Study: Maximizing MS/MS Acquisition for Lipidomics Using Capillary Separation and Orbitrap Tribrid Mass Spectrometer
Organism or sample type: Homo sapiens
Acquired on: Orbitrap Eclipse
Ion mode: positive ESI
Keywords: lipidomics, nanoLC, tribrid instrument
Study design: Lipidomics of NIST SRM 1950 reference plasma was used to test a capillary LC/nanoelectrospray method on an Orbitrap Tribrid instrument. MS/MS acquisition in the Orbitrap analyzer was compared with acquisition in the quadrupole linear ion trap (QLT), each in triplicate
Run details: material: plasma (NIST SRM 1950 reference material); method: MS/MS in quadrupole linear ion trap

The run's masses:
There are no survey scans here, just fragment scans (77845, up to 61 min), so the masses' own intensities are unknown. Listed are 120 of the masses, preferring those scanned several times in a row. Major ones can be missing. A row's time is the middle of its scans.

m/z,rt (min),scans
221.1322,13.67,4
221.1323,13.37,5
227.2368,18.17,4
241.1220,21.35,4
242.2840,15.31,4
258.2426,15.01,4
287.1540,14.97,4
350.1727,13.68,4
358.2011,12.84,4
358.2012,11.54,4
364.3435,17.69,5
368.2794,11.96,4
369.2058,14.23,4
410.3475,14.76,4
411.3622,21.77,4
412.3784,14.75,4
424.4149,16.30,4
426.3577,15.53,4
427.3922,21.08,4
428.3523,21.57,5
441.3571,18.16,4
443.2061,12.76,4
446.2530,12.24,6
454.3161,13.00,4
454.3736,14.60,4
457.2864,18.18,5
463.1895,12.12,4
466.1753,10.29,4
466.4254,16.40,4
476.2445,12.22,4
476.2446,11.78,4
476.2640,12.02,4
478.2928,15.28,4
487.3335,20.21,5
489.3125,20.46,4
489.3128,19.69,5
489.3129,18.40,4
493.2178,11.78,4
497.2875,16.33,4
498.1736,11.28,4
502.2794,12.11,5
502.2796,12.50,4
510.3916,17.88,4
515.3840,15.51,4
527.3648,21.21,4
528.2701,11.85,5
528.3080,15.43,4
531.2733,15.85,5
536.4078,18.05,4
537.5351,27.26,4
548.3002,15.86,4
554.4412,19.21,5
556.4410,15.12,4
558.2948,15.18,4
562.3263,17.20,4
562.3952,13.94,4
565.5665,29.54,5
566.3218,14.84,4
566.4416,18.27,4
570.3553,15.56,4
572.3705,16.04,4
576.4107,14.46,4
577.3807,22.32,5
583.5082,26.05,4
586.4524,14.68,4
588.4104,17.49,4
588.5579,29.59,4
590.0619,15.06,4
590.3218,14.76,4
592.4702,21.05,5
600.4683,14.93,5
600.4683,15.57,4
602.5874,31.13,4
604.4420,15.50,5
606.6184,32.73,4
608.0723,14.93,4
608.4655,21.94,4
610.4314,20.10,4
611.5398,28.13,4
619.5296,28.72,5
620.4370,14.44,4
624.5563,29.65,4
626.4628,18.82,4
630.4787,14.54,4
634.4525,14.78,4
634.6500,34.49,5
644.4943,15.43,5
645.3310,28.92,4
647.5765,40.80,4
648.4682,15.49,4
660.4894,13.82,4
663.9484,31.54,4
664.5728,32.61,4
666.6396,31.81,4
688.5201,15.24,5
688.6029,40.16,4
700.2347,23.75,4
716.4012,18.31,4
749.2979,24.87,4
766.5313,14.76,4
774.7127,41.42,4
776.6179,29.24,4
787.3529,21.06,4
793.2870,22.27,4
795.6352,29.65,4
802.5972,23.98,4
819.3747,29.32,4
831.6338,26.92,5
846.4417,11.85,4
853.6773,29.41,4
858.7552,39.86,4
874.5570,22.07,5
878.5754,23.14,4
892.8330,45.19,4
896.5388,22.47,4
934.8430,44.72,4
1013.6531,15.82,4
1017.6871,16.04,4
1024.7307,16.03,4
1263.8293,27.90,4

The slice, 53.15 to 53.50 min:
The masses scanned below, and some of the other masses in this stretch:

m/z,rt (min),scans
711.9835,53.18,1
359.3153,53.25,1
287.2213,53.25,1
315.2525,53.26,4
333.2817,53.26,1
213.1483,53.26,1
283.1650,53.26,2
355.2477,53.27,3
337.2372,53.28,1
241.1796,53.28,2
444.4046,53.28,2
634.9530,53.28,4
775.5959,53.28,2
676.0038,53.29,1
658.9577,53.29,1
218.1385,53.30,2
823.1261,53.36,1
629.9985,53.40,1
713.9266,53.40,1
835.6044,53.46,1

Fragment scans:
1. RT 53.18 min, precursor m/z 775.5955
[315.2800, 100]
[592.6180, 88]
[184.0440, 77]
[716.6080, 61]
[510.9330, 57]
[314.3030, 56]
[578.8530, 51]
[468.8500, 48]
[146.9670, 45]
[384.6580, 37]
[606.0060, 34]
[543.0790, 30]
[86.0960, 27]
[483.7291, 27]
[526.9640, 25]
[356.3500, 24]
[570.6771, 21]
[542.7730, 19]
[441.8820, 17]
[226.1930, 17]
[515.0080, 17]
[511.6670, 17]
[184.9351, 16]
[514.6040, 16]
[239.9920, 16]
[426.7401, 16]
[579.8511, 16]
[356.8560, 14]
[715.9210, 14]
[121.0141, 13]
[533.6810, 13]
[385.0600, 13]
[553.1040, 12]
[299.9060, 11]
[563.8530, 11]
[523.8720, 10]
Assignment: C42H84N2O8P+; most likely C42H80NO8P as [M+NH4]+. No structure assigned. Much of the strong signal is not assigned to this ion.

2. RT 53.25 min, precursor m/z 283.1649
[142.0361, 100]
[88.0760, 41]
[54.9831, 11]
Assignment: Tentative composition C14H23N2O4+. A better scan would help confirm this. Confidence 0.73.
Peak assignments:
142.0361 = C5H6N2O3+•
88.0760 = C4H10NO+
Structure candidates for C7H11NO2 [2M+H]+, most likely first:
1-morpholin-4-ylprop-2-en-1-one, C=CC(=O)N1CCOCC1: 0.24
something else: 0.76

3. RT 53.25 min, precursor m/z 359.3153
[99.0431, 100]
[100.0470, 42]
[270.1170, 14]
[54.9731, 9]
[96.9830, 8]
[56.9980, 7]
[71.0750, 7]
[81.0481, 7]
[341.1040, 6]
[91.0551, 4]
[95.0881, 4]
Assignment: Tentative composition C21H43O4+. Confidence 0.70.
Peak assignments:
99.0431 = C5H7O2+

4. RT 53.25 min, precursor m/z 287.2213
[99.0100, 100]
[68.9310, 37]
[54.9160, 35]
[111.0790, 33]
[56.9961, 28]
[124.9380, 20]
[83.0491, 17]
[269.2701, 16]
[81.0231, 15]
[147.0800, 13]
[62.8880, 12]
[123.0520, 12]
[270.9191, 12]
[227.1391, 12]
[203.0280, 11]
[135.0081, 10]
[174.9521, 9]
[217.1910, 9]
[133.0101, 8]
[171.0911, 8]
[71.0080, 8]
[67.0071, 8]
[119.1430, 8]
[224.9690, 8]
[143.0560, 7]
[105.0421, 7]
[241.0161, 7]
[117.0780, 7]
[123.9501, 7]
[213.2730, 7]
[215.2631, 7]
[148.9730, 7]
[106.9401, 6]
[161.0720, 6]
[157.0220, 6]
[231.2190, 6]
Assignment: No confident match or formula.

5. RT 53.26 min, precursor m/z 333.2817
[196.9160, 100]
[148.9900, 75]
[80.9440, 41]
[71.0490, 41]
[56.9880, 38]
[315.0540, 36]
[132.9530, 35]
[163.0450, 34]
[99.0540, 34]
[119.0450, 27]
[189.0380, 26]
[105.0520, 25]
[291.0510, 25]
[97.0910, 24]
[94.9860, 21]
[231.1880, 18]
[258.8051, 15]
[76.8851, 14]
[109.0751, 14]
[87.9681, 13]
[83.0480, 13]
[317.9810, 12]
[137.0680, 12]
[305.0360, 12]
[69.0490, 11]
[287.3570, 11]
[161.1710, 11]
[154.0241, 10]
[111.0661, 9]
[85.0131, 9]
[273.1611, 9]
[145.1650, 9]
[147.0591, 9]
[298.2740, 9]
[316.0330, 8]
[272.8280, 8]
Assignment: Not annotated.

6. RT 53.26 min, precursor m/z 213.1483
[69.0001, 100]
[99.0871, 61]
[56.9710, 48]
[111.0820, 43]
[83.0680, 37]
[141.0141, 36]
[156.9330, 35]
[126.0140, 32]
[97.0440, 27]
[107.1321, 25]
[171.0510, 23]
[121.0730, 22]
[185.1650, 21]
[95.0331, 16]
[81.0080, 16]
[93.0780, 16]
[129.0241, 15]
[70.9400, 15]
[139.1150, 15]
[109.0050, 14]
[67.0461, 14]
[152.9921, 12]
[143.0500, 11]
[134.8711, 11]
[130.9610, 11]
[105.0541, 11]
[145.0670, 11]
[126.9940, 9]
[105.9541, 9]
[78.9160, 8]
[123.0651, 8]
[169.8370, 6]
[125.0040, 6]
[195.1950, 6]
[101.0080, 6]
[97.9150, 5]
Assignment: Unassigned.

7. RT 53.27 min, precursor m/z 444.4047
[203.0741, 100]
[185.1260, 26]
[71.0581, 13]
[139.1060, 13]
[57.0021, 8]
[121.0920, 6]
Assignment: Ion formula C26H54NO4+; adduct and structure open. A better scan would help confirm this.

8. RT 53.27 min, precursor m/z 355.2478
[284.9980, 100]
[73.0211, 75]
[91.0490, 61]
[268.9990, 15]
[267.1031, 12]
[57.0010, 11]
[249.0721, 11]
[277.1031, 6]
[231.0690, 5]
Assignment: Tentative composition C20H35O5+. Another ion of the same compound would help confirm this. Much of the strong signal is not assigned to this ion.

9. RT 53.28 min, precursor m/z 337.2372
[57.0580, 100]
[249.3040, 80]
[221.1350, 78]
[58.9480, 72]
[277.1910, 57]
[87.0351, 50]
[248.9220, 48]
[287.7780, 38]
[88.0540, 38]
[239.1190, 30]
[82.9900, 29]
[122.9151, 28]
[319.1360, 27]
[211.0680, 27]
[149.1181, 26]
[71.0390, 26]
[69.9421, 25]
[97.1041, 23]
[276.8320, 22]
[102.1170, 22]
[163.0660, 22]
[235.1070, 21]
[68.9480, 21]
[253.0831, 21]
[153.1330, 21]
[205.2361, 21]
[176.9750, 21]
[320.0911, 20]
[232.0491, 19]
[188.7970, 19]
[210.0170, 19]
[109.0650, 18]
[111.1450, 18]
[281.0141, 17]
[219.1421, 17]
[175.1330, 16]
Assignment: Tentative composition C20H33O4+. Much of the strong signal is not assigned to this ion.

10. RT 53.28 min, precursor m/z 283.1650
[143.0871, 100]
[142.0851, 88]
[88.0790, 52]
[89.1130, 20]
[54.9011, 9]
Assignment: Tentative composition C14H23N2O4+. A better scan would help confirm this. Much of the strong signal is not assigned to this ion.

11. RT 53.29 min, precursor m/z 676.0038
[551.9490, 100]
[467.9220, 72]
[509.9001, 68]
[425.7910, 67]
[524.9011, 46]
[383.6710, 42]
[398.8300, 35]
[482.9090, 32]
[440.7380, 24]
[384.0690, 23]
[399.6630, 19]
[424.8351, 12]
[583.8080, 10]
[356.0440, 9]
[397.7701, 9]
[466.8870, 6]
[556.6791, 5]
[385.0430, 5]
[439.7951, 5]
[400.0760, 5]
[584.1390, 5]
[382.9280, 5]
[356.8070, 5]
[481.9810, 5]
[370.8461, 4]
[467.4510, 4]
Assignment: Reads as inorganic or metal-containing ion. Confidence 0.65.

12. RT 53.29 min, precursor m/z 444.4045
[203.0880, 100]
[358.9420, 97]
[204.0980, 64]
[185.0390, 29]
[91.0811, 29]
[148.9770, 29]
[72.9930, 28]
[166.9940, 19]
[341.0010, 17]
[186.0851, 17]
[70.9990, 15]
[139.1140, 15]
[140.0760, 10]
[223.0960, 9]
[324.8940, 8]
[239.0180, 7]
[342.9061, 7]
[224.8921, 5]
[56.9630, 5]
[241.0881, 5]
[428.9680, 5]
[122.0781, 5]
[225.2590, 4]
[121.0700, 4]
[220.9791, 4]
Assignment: Ion formula C26H54NO4+; adduct and structure open. A better scan would help confirm this. Much of the strong signal is not assigned to this ion.

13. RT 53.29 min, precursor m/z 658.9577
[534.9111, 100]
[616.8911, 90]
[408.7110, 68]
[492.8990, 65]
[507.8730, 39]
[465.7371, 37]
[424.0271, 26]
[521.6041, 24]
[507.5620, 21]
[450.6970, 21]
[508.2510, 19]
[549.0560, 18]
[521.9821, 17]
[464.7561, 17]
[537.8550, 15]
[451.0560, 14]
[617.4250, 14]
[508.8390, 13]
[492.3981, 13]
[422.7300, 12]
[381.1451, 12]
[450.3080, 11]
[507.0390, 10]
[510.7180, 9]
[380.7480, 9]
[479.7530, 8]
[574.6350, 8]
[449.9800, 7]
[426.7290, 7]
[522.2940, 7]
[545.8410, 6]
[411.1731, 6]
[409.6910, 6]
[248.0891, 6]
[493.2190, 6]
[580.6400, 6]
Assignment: Reads as inorganic or metal-containing ion. Confidence 0.65.

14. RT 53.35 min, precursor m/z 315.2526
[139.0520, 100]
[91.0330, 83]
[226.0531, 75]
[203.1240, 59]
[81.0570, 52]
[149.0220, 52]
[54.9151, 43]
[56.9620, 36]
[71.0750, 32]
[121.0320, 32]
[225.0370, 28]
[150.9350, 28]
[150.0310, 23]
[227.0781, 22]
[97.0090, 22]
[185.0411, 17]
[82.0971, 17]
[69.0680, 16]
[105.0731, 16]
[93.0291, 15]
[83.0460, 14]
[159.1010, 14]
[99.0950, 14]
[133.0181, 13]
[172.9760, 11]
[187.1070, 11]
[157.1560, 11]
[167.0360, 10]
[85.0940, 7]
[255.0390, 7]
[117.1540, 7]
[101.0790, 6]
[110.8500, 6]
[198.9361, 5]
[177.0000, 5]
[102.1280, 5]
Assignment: Tentative composition C18H35O4+. A better scan would help confirm this. Much of the strong signal is not assigned to this ion.

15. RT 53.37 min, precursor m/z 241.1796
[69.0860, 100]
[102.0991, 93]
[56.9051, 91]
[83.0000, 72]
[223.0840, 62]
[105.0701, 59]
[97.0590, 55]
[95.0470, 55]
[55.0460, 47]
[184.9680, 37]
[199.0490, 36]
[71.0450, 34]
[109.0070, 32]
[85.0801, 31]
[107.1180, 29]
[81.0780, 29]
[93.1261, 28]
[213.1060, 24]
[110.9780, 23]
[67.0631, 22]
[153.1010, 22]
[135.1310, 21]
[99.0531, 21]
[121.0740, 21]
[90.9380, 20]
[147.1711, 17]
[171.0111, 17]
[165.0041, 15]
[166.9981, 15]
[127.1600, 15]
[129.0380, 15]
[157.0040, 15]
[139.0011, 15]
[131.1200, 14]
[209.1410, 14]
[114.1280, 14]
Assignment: Not annotated.

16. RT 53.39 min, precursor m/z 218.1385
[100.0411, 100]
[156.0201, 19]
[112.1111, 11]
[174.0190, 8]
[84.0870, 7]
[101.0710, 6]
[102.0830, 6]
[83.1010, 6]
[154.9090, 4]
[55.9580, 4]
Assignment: Tentative composition C10H20NO4+. Much of the strong signal is not assigned to this ion.

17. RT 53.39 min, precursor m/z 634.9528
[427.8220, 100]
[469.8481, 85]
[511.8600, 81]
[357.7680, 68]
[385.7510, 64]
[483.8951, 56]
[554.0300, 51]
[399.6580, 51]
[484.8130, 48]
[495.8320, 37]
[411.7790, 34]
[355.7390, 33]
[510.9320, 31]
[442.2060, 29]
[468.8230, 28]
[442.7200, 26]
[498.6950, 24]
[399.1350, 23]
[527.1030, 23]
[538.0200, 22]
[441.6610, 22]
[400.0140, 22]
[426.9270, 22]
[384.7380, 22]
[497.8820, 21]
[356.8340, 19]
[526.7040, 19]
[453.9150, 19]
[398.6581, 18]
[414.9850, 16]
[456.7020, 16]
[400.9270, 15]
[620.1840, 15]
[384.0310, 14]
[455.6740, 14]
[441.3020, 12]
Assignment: Reads as inorganic or metal-containing ion. Confidence 0.65.

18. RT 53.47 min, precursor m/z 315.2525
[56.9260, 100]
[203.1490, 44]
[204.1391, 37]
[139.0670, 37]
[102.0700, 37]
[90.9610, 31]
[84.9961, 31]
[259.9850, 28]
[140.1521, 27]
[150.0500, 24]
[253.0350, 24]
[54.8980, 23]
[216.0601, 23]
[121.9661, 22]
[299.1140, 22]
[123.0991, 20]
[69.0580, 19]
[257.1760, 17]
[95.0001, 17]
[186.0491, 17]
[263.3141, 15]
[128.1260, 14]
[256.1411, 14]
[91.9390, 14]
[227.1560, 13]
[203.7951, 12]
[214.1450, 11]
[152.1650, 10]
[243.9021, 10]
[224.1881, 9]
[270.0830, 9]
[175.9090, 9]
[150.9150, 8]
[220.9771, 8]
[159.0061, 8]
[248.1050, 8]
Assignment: Tentative composition C18H35O4+. A better scan would help confirm this. Much of the strong signal is not assigned to this ion.

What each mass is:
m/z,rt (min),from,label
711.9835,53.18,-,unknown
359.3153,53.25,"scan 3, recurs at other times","tentatively C21H43O4+ (perhaps background, or a peak's tail)"
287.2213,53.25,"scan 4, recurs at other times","unknown (perhaps background, or a peak's tail)"
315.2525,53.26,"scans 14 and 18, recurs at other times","tentatively C18H35O4+ (the spectrum may be mixed) (perhaps background, or a peak's tail)"
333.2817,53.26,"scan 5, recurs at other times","unknown (perhaps background, or a peak's tail)"
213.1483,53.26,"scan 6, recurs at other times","unknown (perhaps background, or a peak's tail)"
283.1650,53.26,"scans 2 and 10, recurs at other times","tentatively C14H23N2O4+ (perhaps background, or a peak's tail)"
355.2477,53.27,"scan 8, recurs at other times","tentatively C20H35O5+ (the spectrum may be mixed) (perhaps background, or a peak's tail)"
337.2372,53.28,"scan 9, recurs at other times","tentatively C20H33O4+ (the spectrum may be mixed) (perhaps background, or a peak's tail)"
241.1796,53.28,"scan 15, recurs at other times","unknown (perhaps background, or a peak's tail)"
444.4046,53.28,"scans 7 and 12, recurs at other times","probably C26H54NO4+ (perhaps background, or a peak's tail)"
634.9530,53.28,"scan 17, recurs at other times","probably an inorganic or metal-containing ion (perhaps background, or a peak's tail)"
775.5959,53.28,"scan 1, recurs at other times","probably C42H80NO8P [M+NH4]+ (the spectrum may be mixed) (perhaps background, or a peak's tail)"
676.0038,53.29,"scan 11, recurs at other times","probably an inorganic or metal-containing ion (perhaps background, or a peak's tail)"
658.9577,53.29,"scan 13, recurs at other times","probably an inorganic or metal-containing ion (perhaps background, or a peak's tail)"
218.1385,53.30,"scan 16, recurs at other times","tentatively C10H20NO4+ (the spectrum may be mixed) (perhaps background, or a peak's tail)"
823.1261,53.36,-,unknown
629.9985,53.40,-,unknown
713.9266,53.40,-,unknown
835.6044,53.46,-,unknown